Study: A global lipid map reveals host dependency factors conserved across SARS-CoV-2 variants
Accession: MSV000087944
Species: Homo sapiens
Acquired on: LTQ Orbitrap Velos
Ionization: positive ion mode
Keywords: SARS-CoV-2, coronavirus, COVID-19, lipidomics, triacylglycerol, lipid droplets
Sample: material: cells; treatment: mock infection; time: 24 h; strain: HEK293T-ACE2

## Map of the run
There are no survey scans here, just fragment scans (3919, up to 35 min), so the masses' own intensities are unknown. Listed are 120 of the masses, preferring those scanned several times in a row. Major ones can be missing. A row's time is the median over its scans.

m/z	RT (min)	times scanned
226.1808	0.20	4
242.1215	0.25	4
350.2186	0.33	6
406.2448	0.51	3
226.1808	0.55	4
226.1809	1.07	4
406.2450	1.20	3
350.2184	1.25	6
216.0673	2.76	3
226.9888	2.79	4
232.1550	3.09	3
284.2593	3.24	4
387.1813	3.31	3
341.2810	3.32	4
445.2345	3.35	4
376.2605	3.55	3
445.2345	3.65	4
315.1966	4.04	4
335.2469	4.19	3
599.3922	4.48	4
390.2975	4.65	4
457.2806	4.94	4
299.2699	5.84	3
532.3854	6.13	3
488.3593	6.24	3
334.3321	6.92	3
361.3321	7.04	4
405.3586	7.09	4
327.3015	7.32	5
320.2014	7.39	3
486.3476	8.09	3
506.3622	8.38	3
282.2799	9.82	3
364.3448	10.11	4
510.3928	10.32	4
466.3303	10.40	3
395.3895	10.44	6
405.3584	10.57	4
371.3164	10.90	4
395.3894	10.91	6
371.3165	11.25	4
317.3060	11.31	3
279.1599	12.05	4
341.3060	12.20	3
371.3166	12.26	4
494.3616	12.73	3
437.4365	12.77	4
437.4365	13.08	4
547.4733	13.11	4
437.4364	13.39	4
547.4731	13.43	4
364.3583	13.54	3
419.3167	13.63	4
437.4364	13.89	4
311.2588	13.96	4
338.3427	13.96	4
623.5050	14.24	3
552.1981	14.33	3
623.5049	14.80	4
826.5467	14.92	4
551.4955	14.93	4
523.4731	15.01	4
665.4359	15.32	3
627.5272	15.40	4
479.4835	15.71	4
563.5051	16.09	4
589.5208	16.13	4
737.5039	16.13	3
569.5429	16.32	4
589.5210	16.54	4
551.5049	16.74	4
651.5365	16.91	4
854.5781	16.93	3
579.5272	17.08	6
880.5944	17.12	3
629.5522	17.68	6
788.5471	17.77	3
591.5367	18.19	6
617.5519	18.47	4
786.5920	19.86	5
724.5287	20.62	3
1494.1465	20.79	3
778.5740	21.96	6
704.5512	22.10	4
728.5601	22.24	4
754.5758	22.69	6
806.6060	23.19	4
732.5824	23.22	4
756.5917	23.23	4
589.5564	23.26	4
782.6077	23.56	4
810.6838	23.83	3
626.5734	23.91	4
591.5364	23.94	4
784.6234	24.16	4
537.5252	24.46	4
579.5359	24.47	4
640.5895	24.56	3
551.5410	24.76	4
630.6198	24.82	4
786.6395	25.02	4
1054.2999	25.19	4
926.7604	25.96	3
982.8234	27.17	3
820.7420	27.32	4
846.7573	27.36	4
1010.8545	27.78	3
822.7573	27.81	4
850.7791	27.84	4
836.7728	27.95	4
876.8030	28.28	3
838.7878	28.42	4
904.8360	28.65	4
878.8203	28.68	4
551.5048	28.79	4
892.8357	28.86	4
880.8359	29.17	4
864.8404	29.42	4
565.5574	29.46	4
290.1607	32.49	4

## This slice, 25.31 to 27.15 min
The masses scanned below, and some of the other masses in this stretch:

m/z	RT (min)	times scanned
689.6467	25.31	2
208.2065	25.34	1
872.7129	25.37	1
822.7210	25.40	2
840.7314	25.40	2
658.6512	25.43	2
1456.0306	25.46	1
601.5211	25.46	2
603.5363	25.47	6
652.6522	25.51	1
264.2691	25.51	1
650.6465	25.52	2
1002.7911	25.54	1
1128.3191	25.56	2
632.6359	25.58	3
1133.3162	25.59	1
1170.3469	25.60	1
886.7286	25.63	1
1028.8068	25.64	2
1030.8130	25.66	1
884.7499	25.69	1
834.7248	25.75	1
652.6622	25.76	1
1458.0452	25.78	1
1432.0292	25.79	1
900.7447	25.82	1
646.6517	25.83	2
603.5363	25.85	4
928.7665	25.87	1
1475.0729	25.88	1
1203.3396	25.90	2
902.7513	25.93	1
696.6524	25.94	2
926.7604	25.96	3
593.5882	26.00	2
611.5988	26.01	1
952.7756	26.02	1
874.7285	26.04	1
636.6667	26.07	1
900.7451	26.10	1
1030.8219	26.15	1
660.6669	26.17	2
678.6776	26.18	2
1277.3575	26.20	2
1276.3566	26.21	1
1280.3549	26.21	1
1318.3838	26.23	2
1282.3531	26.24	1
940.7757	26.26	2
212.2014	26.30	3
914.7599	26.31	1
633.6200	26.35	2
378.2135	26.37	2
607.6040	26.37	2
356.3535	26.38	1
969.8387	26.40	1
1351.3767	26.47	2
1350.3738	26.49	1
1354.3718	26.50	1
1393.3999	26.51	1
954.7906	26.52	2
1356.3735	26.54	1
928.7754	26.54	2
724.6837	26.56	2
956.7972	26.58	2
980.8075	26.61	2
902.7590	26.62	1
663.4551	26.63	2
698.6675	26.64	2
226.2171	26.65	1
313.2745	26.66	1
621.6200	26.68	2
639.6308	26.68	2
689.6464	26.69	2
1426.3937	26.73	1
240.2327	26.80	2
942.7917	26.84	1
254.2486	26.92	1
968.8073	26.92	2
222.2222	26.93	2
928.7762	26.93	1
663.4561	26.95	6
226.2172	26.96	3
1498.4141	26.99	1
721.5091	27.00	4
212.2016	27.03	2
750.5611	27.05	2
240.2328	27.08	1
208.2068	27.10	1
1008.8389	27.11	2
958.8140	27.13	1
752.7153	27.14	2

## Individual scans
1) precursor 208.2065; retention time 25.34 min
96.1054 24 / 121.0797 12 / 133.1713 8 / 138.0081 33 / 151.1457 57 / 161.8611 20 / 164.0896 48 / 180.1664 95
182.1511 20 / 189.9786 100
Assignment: Best ion formula, uncertain: C14H26N+. Some main peaks are unassigned, so the spectrum may be mixed.

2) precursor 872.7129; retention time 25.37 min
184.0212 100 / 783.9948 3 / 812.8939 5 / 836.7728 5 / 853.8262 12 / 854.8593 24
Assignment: Composition C50H99NO8P+; not identified further. This scan alone may not settle the call.

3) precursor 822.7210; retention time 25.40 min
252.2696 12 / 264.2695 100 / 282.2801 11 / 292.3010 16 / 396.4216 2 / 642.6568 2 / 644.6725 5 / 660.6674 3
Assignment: A weak lead: HexCer 44:1;O2, C50H97NO8, [M+H-H2O]+.
Annotated peaks: 252.2696 = C17H34N+ | 264.2695 = C18H34N+ | 282.2801 = C18H36NO+ | 292.3010 = C20H38N+ | 644.6725 = C44H86NO+

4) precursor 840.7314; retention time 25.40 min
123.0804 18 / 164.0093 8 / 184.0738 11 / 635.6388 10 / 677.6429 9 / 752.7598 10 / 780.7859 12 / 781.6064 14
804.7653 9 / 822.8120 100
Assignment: Likely formula C50H94O8 ([M+NH4]+, ion C50H98NO8+).

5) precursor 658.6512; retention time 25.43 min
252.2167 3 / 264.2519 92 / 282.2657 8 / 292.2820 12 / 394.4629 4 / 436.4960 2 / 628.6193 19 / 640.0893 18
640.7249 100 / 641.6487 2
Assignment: Composition C44H84NO2+; not identified further. This scan alone may not settle the call. Some main peaks are unassigned, so the spectrum may be mixed.

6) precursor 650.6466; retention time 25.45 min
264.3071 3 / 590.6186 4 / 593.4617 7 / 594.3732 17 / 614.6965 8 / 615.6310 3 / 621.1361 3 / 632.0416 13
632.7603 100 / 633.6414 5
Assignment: Best ion formula, uncertain: C42H84NO3+. Some main peaks are unassigned, so the spectrum may be mixed.

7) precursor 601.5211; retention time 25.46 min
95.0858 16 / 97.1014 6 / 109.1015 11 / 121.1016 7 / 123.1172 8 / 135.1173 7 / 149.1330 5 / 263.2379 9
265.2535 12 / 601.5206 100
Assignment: Likely formula C39H70O5 ([M+H-H2O]+, ion C39H69O4+).
Annotated peaks: 95.0858 = C7H11+ | 97.1014 = C7H13+ | 109.1015 = C8H13+ | 121.1016 = C9H13+ | 123.1172 = C9H15+ | 135.1173 = C10H15+ | 149.1330 = C11H17+ | 263.2379 = C18H31O+ | 265.2535 = C18H33O+ | 601.5206 = precursor

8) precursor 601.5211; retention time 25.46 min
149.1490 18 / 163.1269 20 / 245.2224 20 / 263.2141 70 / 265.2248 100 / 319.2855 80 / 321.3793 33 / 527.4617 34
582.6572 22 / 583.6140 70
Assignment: Best ion formula, uncertain: C39H69O4+. Some main peaks are unassigned, so the spectrum may be mixed.

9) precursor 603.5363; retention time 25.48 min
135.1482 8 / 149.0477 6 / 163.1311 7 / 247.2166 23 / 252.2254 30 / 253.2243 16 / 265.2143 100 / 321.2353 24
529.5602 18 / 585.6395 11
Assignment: Best ion formula, uncertain: C39H71O4+.

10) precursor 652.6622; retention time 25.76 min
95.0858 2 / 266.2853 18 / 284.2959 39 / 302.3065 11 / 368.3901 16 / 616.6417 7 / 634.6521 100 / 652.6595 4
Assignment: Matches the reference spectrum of Cer 42:0;O2: C42H85NO3, ion [M+H]+.
Annotated peaks: 95.0858 = C7H11+ | 266.2853 = C18H36N+ | 284.2959 = C18H38NO+ | 302.3065 = C18H40NO2+ | 368.3901 = C24H50NO+ | 616.6417 = C42H82NO+ (2 H2O lost) | 634.6521 = C42H84NO2+ (H2O lost) | 652.6595 = precursor

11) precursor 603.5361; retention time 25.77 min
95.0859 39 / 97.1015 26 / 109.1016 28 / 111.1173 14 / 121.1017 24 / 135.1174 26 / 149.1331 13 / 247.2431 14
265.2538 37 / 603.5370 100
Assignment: Likely formula C39H72O5 ([M+H-H2O]+, ion C39H71O4+). Class: Glycerolipids.
Annotated peaks: 95.0859 = C7H11+ | 97.1015 = C7H13+ | 109.1016 = C8H13+ | 111.1173 = C8H15+ | 121.1017 = C9H13+ | 135.1174 = C10H15+ | 149.1331 = C11H17+ | 247.2431 = C18H31+ | 265.2538 = C18H33O+ | 603.5370 = precursor

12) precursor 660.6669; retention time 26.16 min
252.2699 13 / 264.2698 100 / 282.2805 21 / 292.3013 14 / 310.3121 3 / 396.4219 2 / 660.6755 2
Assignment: Lipid: Cer 18:1;O2/26:0 (C44H87NO3, [M+H-H2O]+).
Annotated peaks: 252.2699 = C17H34N+ | 264.2698 = C18H34N+ | 282.2805 = C18H36NO+ | 292.3013 = C20H38N+ | 660.6755 = precursor

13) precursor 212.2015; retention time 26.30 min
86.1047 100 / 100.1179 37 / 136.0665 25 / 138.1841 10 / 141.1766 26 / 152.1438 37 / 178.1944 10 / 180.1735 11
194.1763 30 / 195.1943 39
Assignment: Best ion formula, uncertain: C13H26NO+. Some main peaks are unassigned, so the spectrum may be mixed.

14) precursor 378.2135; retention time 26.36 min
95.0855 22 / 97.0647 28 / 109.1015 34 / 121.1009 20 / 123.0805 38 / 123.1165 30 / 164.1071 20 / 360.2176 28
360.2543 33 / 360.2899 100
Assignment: Low-mass fragments fit 123.1165 C9H15+, 121.1009 C9H13+, 109.1015 C8H13+, 95.0855 C7H11+. No confident formula. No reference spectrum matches.

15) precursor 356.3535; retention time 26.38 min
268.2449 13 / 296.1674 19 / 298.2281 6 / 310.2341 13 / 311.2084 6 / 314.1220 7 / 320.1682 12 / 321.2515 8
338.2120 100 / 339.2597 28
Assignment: Best ion formula, uncertain: C22H46NO2+. Some main peaks are unassigned, so the spectrum may be mixed.

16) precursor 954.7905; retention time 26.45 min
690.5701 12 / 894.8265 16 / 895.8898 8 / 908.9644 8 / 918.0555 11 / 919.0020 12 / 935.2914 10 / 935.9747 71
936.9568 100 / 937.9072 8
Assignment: Best ion formula, uncertain: C56H109NO8P+. Another ion of the same compound would help confirm this. Some main peaks are unassigned, so the spectrum may be mixed.

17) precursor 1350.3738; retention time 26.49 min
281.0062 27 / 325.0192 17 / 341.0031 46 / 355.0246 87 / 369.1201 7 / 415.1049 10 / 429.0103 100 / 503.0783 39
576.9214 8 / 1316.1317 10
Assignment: Likely siloxane background ion. This scan alone may not settle the call.

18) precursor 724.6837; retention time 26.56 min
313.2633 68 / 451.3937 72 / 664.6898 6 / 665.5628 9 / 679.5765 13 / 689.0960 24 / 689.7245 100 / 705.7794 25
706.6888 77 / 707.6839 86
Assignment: Best ion formula, uncertain: C45H90NO5+.

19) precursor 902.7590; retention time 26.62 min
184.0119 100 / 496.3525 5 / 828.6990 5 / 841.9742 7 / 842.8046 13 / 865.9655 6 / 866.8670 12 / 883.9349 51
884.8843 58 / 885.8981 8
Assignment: Best ion formula, uncertain: C52H105NO8P+. This scan alone may not settle the call.

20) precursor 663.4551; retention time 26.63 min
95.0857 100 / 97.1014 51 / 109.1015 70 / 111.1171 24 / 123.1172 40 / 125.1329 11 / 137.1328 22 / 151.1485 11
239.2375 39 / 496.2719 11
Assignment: Likely Tris(2,4-di-tert-butylphenyl)phosphate, CC(C)(C)c1ccc(OP(=O)(Oc2ccc(C(C)(C)C)cc2C(C)(C)C)Oc2ccc(C(C)(C)C)cc2C(C)(C)C)c(C(C)(C)C)c1 (C42H63O4P, [M+H]+). This scan alone may not settle the call.
Annotated peaks: 95.0857 = C7H11+ | 97.1014 = C7H13+ | 109.1015 = C8H13+ | 111.1171 = C8H15+ | 123.1172 = C9H15+ | 125.1329 = C9H17+ | 137.1328 = C10H17+ | 151.1485 = C11H19+ | 239.2375 = C16H31O+
Possible structures for C42H63O4P [M+H]+ (probability): Tris(2,4-di-tert-butylphenyl)phosphate, CC(C)(C)c1ccc(OP(=O)(Oc2ccc(C(C)(C)C)cc2C(C)(C)C)Oc2ccc(C(C)(C)C)cc2C(C)(C)C)c(C(C)(C)C)c1 71% | not listed 29%

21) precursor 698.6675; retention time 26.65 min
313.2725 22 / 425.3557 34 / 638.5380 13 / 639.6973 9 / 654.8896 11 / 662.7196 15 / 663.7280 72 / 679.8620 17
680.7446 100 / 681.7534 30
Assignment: Best ion formula, uncertain: C43H88NO5+.

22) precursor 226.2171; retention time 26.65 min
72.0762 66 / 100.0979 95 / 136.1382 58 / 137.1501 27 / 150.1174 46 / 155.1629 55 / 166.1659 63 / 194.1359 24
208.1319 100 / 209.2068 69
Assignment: Best ion formula, uncertain: C14H28NO+. This scan alone may not settle the call. Some main peaks are unassigned, so the spectrum may be mixed.

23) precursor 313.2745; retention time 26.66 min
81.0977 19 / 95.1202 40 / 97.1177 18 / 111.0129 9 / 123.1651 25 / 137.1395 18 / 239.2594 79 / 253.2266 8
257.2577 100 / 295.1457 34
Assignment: Composition C19H37O3+; not identified further. This scan alone may not settle the call. Some main peaks are unassigned, so the spectrum may be mixed.

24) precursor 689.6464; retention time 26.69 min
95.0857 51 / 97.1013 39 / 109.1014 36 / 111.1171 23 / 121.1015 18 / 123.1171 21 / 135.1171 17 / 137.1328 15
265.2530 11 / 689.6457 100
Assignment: Best ion formula, uncertain: C45H85O4+.
Annotated peaks: 95.0857 = C7H11+ | 97.1013 = C7H13+ | 109.1014 = C8H13+ | 111.1171 = C8H15+ | 121.1015 = C9H13+ | 123.1171 = C9H15+ | 135.1171 = C10H15+ | 137.1328 = C10H17+ | 265.2530 = C18H33O+ | 689.6457 = precursor

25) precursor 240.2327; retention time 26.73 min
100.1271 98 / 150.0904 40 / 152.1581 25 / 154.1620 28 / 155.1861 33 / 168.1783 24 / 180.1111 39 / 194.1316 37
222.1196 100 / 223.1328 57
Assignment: Best ion formula, uncertain: C15H30NO+. This scan alone may not settle the call. Some main peaks are unassigned, so the spectrum may be mixed.

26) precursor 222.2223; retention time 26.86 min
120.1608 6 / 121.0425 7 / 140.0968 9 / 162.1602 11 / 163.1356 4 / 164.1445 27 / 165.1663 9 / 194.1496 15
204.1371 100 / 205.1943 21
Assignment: Best ion formula, uncertain: C15H28N+. Some main peaks are unassigned, so the spectrum may be mixed.

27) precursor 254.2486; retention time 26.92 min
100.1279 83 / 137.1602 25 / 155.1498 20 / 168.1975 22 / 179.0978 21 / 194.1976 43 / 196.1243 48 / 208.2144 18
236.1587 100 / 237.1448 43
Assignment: Best ion formula, uncertain: C16H32NO+. Some main peaks are unassigned, so the spectrum may be mixed.

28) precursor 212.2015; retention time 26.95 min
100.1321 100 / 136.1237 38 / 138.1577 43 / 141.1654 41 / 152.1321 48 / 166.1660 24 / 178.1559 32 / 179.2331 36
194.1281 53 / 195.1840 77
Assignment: Best ion formula, uncertain: C13H26NO+. Some main peaks are unassigned, so the spectrum may be mixed.

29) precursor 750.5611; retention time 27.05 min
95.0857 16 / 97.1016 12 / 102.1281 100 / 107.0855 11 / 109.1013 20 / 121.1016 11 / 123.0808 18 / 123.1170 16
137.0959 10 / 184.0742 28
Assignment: Low-mass fragments fit 123.1170 C9H15+, 121.1016 C9H13+, 109.1013 C8H13+, 107.0855 C8H11+, 102.1281 C6H16N+, 97.1016 C7H13+, 95.0857 C7H11+. No confident formula. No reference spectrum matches.

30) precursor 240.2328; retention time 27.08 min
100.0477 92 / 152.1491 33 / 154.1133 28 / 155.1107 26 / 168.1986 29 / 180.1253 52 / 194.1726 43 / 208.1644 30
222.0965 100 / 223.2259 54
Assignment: Best ion formula, uncertain: C15H30NO+. Some main peaks are unassigned, so the spectrum may be mixed.

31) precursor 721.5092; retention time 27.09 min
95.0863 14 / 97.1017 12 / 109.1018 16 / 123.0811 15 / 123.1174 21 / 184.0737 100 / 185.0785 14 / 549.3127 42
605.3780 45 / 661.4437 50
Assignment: Low-mass fragments fit 123.1174 C9H15+, 123.0811 C8H11O+, 109.1018 C8H13+, 97.1017 C7H13+, 95.0863 C7H11+. No confident formula. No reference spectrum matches.

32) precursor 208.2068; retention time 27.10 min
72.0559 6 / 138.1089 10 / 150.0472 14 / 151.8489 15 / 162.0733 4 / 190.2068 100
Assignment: Best ion formula, uncertain: C14H26N+. This scan alone may not settle the call. Some main peaks are unassigned, so the spectrum may be mixed.

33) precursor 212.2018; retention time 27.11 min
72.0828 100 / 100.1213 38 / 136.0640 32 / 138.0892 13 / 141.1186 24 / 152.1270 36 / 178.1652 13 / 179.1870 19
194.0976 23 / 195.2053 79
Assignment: Best ion formula, uncertain: C13H26NO+. This scan alone may not settle the call. Some main peaks are unassigned, so the spectrum may be mixed.

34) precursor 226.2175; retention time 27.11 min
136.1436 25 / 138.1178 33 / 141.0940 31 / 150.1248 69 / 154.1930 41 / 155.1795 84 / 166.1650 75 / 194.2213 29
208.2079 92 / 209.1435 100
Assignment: Best ion formula, uncertain: C14H28NO+. Some main peaks are unassigned, so the spectrum may be mixed.

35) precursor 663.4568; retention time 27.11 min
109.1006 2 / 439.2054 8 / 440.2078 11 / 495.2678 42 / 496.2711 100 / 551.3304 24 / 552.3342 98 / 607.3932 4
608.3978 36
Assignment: Likely Tris(2,4-di-tert-butylphenyl)phosphate, CC(C)(C)c1ccc(OP(=O)(Oc2ccc(C(C)(C)C)cc2C(C)(C)C)Oc2ccc(C(C)(C)C)cc2C(C)(C)C)c(C(C)(C)C)c1 (C42H63O4P, [M+H]+).

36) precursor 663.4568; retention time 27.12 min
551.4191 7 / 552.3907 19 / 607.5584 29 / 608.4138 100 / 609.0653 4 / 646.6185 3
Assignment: Likely Tris(2,4-di-tert-butylphenyl)phosphate, CC(C)(C)c1ccc(OP(=O)(Oc2ccc(C(C)(C)C)cc2C(C)(C)C)Oc2ccc(C(C)(C)C)cc2C(C)(C)C)c(C(C)(C)C)c1 (C42H63O4P, [M+H]+). This scan alone may not settle the call.
Possible structures for C42H63O4P [M+H]+ (probability): Tris(2,4-di-tert-butylphenyl)phosphate, CC(C)(C)c1ccc(OP(=O)(Oc2ccc(C(C)(C)C)cc2C(C)(C)C)Oc2ccc(C(C)(C)C)cc2C(C)(C)C)c(C(C)(C)C)c1 77% | not listed 23%

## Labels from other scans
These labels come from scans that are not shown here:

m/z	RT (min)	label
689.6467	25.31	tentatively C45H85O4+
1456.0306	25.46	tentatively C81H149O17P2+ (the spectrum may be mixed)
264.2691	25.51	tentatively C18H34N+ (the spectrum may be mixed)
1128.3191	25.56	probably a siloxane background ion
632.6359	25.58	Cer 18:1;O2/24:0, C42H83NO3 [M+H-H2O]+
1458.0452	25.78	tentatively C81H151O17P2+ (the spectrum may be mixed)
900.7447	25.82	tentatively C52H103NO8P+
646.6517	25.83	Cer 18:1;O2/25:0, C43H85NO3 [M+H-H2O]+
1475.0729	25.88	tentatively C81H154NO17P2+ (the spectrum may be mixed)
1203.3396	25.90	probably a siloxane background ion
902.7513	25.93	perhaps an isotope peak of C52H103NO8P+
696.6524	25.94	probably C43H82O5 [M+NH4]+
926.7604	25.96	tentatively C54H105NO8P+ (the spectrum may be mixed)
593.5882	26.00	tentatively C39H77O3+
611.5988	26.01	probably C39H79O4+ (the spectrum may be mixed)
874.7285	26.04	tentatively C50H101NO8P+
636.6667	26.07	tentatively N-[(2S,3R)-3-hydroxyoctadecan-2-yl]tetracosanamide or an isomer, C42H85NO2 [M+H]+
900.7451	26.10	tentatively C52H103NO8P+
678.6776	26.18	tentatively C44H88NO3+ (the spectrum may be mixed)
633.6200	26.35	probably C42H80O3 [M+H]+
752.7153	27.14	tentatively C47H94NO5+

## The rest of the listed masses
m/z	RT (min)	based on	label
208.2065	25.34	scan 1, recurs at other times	tentatively C14H26N+ (the spectrum may be mixed) (perhaps background, or a peak's tail)
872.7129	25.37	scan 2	probably C50H99NO8P+
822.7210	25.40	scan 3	tentatively HexCer 44:1;O2, C50H97NO8 [M+H-H2O]+
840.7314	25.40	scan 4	probably C50H94O8 [M+NH4]+
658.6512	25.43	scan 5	probably C44H84NO2+ (the spectrum may be mixed)
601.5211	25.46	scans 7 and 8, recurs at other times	probably C39H70O5 [M+H-H2O]+ (perhaps background, or a peak's tail)
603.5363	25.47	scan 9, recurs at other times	tentatively C39H71O4+ (perhaps background, or a peak's tail)
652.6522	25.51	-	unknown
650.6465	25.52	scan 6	tentatively C42H84NO3+ (the spectrum may be mixed)
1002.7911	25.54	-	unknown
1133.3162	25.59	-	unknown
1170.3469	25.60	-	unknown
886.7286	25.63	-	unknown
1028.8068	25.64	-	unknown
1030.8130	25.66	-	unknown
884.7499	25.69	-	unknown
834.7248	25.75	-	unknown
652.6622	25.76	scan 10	putatively Cer 42:0;O2, C42H85NO3 [M+H]+
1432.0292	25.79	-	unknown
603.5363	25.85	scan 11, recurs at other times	probably C39H72O5 [M+H-H2O]+ (perhaps background, or a peak's tail)
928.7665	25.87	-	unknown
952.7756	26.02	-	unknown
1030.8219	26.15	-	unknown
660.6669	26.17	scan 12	Cer 18:1;O2/26:0, C44H87NO3 [M+H-H2O]+
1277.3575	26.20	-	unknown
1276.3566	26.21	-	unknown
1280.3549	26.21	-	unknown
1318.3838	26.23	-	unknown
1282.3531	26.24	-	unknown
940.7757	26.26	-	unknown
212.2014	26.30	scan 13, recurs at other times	tentatively C13H26NO+ (the spectrum may be mixed) (perhaps background, or a peak's tail)
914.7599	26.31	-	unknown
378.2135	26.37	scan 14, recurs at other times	unknown (perhaps background, or a peak's tail)
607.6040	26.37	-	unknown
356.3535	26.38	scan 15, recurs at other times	tentatively C22H46NO2+ (the spectrum may be mixed) (perhaps background, or a peak's tail)
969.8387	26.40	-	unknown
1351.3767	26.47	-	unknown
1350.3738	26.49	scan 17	probably a siloxane background ion
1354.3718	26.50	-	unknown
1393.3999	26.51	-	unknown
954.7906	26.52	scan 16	tentatively C56H109NO8P+ (the spectrum may be mixed)
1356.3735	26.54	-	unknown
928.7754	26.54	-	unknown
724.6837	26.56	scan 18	tentatively C45H90NO5+
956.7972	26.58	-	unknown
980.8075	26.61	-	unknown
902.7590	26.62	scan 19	tentatively C52H105NO8P+
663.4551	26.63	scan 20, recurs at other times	likely Tris(2,4-di-tert-butylphenyl)phosphate, C42H63O4P [M+H]+, usually a lab contaminant (perhaps background, or a peak's tail)
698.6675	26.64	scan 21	tentatively C43H88NO5+
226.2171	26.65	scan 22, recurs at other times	tentatively C14H28NO+ (the spectrum may be mixed) (perhaps background, or a peak's tail)
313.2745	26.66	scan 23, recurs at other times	probably C19H37O3+ (the spectrum may be mixed) (perhaps background, or a peak's tail)
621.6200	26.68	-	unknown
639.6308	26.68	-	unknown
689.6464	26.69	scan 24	tentatively C45H85O4+
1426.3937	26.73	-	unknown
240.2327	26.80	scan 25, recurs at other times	tentatively C15H30NO+ (the spectrum may be mixed) (perhaps background, or a peak's tail)
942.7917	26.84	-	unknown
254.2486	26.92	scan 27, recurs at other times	tentatively C16H32NO+ (the spectrum may be mixed) (perhaps background, or a peak's tail)
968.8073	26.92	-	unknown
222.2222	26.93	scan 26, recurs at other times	tentatively C15H28N+ (the spectrum may be mixed) (perhaps background, or a peak's tail)
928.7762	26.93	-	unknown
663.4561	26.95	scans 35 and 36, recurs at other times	likely Tris(2,4-di-tert-butylphenyl)phosphate, C42H63O4P [M+H]+, usually a lab contaminant (perhaps background, or a peak's tail)
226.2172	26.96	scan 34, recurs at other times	tentatively C14H28NO+ (the spectrum may be mixed) (perhaps background, or a peak's tail)
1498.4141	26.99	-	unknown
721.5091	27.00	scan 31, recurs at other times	unknown (perhaps background, or a peak's tail)
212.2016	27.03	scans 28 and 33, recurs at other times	tentatively C13H26NO+ (the spectrum may be mixed) (perhaps background, or a peak's tail)
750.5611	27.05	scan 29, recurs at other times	unknown (perhaps background, or a peak's tail)
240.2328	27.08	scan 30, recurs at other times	tentatively C15H30NO+ (the spectrum may be mixed) (perhaps background, or a peak's tail)
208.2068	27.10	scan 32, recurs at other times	tentatively C14H26N+ (the spectrum may be mixed) (perhaps background, or a peak's tail)
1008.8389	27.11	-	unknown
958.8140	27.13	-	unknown